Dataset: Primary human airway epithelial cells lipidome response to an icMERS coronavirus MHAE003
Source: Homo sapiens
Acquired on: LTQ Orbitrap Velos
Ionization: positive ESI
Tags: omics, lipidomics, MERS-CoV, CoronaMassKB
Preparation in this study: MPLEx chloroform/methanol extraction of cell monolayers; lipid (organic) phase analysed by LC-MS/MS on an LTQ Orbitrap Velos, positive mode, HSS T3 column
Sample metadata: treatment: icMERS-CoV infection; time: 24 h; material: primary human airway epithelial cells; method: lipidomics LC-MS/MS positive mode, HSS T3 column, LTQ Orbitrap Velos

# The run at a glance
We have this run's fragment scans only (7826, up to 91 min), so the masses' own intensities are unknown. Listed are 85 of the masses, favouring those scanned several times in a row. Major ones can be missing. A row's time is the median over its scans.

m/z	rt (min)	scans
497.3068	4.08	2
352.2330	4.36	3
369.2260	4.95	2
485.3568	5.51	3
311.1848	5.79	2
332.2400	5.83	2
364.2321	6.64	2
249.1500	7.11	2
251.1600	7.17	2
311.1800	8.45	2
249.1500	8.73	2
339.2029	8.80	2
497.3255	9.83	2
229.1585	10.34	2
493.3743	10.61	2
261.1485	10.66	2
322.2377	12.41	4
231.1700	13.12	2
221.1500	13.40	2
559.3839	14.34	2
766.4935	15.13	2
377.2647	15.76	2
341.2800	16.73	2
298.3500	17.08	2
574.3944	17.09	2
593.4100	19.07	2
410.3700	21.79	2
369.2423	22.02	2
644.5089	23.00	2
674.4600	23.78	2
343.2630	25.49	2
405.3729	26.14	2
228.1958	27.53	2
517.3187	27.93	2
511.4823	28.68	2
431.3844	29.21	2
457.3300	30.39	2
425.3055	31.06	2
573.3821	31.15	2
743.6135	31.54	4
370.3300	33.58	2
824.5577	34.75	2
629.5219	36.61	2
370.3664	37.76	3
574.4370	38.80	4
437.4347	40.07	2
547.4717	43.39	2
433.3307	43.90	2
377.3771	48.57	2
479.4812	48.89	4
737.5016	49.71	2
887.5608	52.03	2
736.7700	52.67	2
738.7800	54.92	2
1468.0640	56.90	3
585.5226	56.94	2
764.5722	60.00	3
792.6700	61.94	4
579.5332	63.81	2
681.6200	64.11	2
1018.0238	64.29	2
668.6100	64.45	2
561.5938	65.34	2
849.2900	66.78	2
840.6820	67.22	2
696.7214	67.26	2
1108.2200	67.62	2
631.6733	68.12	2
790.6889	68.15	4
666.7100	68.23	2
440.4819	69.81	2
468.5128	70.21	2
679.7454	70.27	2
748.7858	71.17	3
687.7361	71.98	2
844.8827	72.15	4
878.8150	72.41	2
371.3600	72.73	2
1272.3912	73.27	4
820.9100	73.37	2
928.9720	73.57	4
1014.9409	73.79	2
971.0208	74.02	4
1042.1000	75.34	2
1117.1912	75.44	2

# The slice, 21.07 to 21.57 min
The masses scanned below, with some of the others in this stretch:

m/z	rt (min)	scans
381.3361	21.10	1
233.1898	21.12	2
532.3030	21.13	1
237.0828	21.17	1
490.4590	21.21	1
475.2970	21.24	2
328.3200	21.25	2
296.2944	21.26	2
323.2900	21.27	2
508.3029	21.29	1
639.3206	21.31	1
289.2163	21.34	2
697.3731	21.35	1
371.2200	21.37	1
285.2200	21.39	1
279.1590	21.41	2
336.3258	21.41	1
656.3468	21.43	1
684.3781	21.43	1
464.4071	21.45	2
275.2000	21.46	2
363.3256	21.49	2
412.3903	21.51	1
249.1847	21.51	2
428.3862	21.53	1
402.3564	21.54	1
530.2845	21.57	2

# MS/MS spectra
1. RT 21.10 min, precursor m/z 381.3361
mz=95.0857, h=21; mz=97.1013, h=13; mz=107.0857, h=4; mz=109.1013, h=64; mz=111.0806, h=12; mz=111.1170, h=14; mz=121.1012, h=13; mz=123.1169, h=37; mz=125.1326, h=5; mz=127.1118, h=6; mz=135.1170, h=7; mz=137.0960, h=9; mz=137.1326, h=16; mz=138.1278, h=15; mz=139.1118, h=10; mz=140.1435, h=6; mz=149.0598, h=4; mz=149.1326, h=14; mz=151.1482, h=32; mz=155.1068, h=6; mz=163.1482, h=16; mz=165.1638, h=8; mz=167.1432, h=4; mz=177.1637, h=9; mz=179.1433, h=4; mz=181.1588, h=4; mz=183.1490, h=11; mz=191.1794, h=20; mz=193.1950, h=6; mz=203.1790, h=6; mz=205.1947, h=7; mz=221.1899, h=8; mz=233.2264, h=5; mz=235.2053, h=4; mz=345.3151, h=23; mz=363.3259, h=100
Likely formula C24H44O3 ([M+H]+, ion C24H45O3+).
Peaks: 95.0857 C7H11+ | 97.1013 C7H13+ | 109.1013 C8H13+ | 111.0806 C7H11O+ | 111.1170 C8H15+ | 121.1012 C9H13+ | 123.1169 C9H15+ | 125.1326 C9H17+ | 127.1118 C8H15O+ | 135.1170 C10H15+ | 137.0960 C9H13O+ | 137.1326 C10H17+ | 139.1118 C9H15O+ | 149.1326 C11H17+ | 151.1482 C11H19+ | 155.1068 C9H15O2+ | 163.1482 C12H19+ | 165.1638 C12H21+ | 167.1432 C11H19O+ | 177.1637 C13H21+ | 179.1433 C12H19O+ | 191.1794 C14H23+ (loss of C10H22O3) | 193.1950 C14H25+ (loss of C10H20O3) | 203.1790 C15H23+ | 205.1947 C15H25+ (loss of C9H20O3) | 221.1899 C15H25O+ (loss of C9H20O2) | 233.2264 C17H29+ (loss of C7H16O3) | 345.3151 C24H41O+ (loss of 2 H2O) | 363.3259 C24H43O2+ (loss of H2O)

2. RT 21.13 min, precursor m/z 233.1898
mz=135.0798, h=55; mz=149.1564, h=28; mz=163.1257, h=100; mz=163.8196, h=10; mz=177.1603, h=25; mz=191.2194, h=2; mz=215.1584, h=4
Ion formula C16H25O+; adduct and structure open. A better scan would help confirm this. Much of the strong signal is not assigned to this ion.

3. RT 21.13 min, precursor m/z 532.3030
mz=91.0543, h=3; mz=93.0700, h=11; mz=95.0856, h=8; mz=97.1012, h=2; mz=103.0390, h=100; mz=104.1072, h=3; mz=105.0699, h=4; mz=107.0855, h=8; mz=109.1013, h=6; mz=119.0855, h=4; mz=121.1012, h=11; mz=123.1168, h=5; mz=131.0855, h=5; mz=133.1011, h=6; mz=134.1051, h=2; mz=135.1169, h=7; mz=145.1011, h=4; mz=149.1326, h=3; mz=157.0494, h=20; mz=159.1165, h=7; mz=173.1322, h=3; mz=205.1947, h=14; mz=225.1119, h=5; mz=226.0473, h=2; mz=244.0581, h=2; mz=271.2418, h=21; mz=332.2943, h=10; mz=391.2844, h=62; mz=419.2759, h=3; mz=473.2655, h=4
Tentative composition C26H47NO8P+. Likely class: Glycerophospholipids.
Peaks: 93.0700 C7H9+ | 95.0856 C7H11+ | 103.0390 C4H7O3+ | 105.0699 C8H9+ | 107.0855 C8H11+ | 109.1013 C8H13+ | 119.0855 C9H11+ | 121.1012 C9H13+ | 123.1168 C9H15+ | 131.0855 C10H11+ | 133.1011 C10H13+ | 135.1169 C10H15+ | 145.1011 C11H13+ | 157.0494 C7H9O4+ | 159.1165 C12H15+ | 205.1947 C15H25+ | 225.1119 C12H17O4+ | 271.2418 C20H31+ | 332.2943 C22H38NO+ | 391.2844 C24H39O4+ (loss of C2H8NO4P)

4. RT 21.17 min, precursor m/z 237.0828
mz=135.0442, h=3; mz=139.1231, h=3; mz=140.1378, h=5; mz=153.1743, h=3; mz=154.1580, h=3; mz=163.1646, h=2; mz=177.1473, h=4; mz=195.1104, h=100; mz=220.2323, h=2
Reads as inorganic or metal-containing ion. A better scan would help confirm this.

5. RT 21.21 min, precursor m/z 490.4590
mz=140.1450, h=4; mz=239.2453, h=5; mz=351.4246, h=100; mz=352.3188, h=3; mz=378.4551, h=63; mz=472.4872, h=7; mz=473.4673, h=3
Tentative composition C28H56N7+. A better scan would help confirm this. Much of the strong signal is not assigned to this ion.

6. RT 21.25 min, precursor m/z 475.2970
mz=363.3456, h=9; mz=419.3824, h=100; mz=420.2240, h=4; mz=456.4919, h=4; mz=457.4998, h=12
Ion formula C28H44O4P+; adduct and structure open. A better scan would help confirm this. Much of the strong signal is not assigned to this ion.

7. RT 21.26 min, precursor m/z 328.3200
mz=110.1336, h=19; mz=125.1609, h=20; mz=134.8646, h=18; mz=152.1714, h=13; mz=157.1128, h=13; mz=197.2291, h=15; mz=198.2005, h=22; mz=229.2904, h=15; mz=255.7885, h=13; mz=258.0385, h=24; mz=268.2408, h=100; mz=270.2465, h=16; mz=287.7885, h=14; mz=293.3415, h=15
Ion formula C20H42NO2+; adduct and structure open. Much of the strong signal is not assigned to this ion.

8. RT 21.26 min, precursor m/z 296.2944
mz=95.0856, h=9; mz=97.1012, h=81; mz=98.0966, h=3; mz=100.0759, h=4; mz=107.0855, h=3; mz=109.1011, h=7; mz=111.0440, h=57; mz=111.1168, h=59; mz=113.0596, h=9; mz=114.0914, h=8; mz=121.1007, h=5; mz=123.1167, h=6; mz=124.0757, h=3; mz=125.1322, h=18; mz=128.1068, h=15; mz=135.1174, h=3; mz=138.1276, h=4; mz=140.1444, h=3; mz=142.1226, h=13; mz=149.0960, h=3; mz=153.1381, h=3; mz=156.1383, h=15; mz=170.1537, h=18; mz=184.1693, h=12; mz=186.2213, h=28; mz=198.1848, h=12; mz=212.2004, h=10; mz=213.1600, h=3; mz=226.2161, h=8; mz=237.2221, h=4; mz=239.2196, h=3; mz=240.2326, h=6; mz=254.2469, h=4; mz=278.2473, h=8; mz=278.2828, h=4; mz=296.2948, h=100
Likely formula C19H37NO ([M+H]+, ion C19H38NO+).
Peaks: 95.0856 C7H11+ | 97.1012 C7H13+ (loss of C12H25NO) | 100.0759 C5H10NO+ (loss of C14H28) | 107.0855 C8H11+ | 109.1011 C8H13+ (loss of C11H25NO) | 111.1168 C8H15+ (loss of C11H23NO) | 114.0914 C6H12NO+ (loss of C13H26) | 121.1007 C9H13+ | 123.1167 C9H15+ (loss of C10H23NO) | 125.1322 C9H17+ (loss of C10H21NO) | 128.1068 C7H14NO+ (loss of C12H24) | 138.1276 C9H16N+ (loss of C10H22O) | 142.1226 C8H16NO+ (loss of C11H22) | 156.1383 C9H18NO+ (loss of C10H20) | 170.1537 C10H20NO+ (loss of C9H18) | 184.1693 C11H22NO+ (loss of C8H16) | 186.2213 C12H28N+ (loss of C7H10O) | 198.1848 C12H24NO+ (loss of C7H14) | 212.2004 C13H26NO+ (loss of C6H12) | 226.2161 C14H28NO+ (loss of C5H10) | 237.2221 C16H29O+ (loss of C3H9N) | 240.2326 C15H30NO+ (loss of C4H8) | 254.2469 C16H32NO+ (loss of C3H6) | 278.2828 C19H36N+ (loss of H2O) | 296.2948 precursor

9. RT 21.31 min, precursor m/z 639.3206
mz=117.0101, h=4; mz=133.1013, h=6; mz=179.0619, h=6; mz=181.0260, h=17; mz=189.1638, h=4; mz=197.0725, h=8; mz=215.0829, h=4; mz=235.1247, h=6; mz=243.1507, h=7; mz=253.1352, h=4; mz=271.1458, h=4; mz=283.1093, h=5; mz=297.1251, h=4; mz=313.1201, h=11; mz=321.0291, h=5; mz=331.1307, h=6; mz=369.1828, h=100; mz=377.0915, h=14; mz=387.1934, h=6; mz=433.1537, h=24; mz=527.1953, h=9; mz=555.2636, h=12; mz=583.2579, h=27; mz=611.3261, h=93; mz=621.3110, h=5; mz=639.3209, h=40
Mass differences fit CO to 611.3261, C4H8 to 583.2579. Low-mass fragments fit 133.1013 C10H13+.

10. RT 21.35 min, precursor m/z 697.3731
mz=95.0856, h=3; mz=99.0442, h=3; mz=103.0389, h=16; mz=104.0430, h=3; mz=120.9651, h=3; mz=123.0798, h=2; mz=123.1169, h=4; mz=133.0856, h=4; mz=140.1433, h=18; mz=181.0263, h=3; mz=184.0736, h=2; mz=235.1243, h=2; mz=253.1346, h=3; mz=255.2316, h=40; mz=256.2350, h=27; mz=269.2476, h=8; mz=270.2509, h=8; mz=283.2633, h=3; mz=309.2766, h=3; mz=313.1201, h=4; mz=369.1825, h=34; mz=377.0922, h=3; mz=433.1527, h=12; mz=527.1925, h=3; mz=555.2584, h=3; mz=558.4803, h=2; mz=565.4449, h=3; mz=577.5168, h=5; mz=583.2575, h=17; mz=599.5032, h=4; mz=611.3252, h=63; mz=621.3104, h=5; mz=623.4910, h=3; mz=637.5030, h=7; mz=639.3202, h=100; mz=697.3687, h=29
Low-mass fragments fit 140.1433 C9H18N+, 103.0389 C4H7O3+.

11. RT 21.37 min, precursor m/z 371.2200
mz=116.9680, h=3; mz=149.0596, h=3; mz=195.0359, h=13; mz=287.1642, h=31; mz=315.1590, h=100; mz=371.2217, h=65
Tentative composition C23H31O4+.
Peaks: 287.1642 C18H23O3+ (loss of C5H8O) | 315.1590 C19H23O4+ (loss of C4H8) | 371.2217 precursor

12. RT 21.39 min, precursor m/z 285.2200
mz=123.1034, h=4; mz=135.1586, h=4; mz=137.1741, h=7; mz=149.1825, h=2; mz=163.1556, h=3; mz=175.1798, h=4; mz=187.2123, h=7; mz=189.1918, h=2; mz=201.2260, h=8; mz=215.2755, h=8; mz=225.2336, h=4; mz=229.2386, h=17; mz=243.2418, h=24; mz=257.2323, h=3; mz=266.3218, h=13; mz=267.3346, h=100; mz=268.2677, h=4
Tentative composition C20H29O+. A better scan would help confirm this. Much of the strong signal is not assigned to this ion.

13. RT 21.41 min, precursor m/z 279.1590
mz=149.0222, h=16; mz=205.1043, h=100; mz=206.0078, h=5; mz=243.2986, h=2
Ion formula C16H23O4+; adduct and structure open. A better scan would help confirm this. Much of the strong signal is not assigned to this ion.

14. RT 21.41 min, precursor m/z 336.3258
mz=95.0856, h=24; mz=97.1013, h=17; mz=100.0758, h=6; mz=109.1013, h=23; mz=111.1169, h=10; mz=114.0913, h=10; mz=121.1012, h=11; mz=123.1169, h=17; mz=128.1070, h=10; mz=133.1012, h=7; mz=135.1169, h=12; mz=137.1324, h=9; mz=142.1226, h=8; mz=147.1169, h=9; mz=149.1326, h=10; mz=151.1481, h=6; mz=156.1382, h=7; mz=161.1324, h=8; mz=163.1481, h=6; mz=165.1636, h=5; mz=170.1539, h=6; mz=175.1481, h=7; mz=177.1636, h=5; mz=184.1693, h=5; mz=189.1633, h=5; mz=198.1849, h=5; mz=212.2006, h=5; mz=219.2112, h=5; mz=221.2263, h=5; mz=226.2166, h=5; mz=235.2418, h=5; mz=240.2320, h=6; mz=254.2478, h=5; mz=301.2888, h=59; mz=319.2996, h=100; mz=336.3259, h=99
A weak lead: FA 22:2 amide, C22H41NO, [M+H]+.
Peaks: 95.0856 C7H11+ | 97.1013 C7H13+ | 100.0758 C5H10NO+ | 109.1013 C8H13+ | 111.1169 C8H15+ | 114.0913 C6H12NO+ | 121.1012 C9H13+ | 123.1169 C9H15+ | 128.1070 C7H14NO+ | 133.1012 C10H13+ | 135.1169 C10H15+ | 137.1324 C10H17+ (loss of C12H25NO) | 142.1226 C8H16NO+ (loss of C14H26) | 147.1169 C11H15+ | 149.1326 C11H17+ (loss of C11H25NO) | 151.1481 C11H19+ (loss of C11H23NO) | 156.1382 C9H18NO+ (loss of C13H24) | 161.1324 C12H17+ | 163.1481 C12H19+ (loss of C10H23NO) | 165.1636 C12H21+ (loss of C10H21NO) | 170.1539 C10H20NO+ (loss of C12H22) | 175.1481 C13H19+ | 177.1636 C13H21+ (loss of C9H21NO) | 184.1693 C11H22NO+ (loss of C11H20) | 198.1849 C12H24NO+ (loss of C10H18) | 212.2006 C13H26NO+ (loss of C9H16) | 219.2112 C16H27+ (loss of C6H15NO) | 221.2263 C16H29+ (loss of C6H13NO) | 226.2166 C14H28NO+ (loss of C8H14) | 235.2418 C17H31+ (loss of C5H11NO) | 240.2320 C15H30NO+ (loss of C7H12) | 254.2478 C16H32NO+ (loss of C6H10) | 301.2888 C22H37+ (loss of H2O + NH3) | 319.2996 C22H39O+ (loss of NH3) | 336.3259 precursor

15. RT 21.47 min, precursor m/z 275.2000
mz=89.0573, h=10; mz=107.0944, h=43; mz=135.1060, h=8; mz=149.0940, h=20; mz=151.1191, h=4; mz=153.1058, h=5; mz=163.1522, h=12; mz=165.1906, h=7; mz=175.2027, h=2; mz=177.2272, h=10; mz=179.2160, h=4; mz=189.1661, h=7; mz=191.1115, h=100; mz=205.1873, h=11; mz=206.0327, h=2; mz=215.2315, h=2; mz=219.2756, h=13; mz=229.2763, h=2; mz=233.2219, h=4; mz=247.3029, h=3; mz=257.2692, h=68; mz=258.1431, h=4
Ion formula C18H27O2+; adduct and structure open. A better scan would help confirm this. Much of the strong signal is not assigned to this ion.

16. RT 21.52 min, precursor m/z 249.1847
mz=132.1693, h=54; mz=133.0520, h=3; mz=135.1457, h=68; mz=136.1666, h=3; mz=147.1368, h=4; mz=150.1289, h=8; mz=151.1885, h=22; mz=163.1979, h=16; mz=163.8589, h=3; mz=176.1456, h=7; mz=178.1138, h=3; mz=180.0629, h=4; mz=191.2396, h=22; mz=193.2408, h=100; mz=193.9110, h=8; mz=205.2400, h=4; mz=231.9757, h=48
Ion formula C16H25O2+; adduct and structure open. A better scan would help confirm this. Much of the strong signal is not assigned to this ion.

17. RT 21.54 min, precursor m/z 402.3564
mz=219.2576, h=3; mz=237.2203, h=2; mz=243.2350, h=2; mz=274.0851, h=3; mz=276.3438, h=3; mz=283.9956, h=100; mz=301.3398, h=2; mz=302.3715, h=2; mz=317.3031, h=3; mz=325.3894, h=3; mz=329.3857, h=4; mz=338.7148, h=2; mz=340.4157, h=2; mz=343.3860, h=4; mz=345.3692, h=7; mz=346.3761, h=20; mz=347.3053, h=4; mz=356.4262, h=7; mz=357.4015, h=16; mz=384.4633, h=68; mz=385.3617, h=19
Tentative composition C23H48NO4+. A better scan would help confirm this. Much of the strong signal is not assigned to this ion.

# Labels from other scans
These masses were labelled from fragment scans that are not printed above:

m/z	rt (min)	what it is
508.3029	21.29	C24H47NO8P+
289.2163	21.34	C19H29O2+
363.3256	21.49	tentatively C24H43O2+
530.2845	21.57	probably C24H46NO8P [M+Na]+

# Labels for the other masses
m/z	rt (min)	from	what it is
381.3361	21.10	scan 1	probably C24H44O3 [M+H]+
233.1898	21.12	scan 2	probably C16H25O+ (the spectrum may be mixed)
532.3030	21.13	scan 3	tentatively C26H47NO8P+
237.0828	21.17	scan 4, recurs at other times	probably an inorganic or metal-containing ion (perhaps background, or a peak's tail)
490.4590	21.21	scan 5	tentatively C28H56N7+ (the spectrum may be mixed)
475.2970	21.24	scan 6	probably C28H44O4P+ (the spectrum may be mixed)
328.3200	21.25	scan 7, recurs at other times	probably C20H42NO2+ (the spectrum may be mixed) (perhaps background, or a peak's tail)
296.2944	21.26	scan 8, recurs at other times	probably C19H37NO [M+H]+ (perhaps background, or a peak's tail)
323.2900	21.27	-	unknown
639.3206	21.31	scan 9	unknown
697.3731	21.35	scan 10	unknown
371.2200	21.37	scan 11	tentatively C23H31O4+
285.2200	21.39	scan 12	tentatively C20H29O+ (the spectrum may be mixed)
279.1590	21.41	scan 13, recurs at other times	probably C16H23O4+ (the spectrum may be mixed) (perhaps background, or a peak's tail)
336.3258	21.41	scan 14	tentatively FA 22:2 amide, C22H41NO [M+H]+, usually a lab contaminant
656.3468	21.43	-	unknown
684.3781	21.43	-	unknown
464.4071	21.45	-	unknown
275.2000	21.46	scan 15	probably C18H27O2+ (the spectrum may be mixed)
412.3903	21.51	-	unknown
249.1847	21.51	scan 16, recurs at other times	probably C16H25O2+ (the spectrum may be mixed) (perhaps background, or a peak's tail)
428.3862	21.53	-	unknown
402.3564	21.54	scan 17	tentatively C23H48NO4+ (the spectrum may be mixed)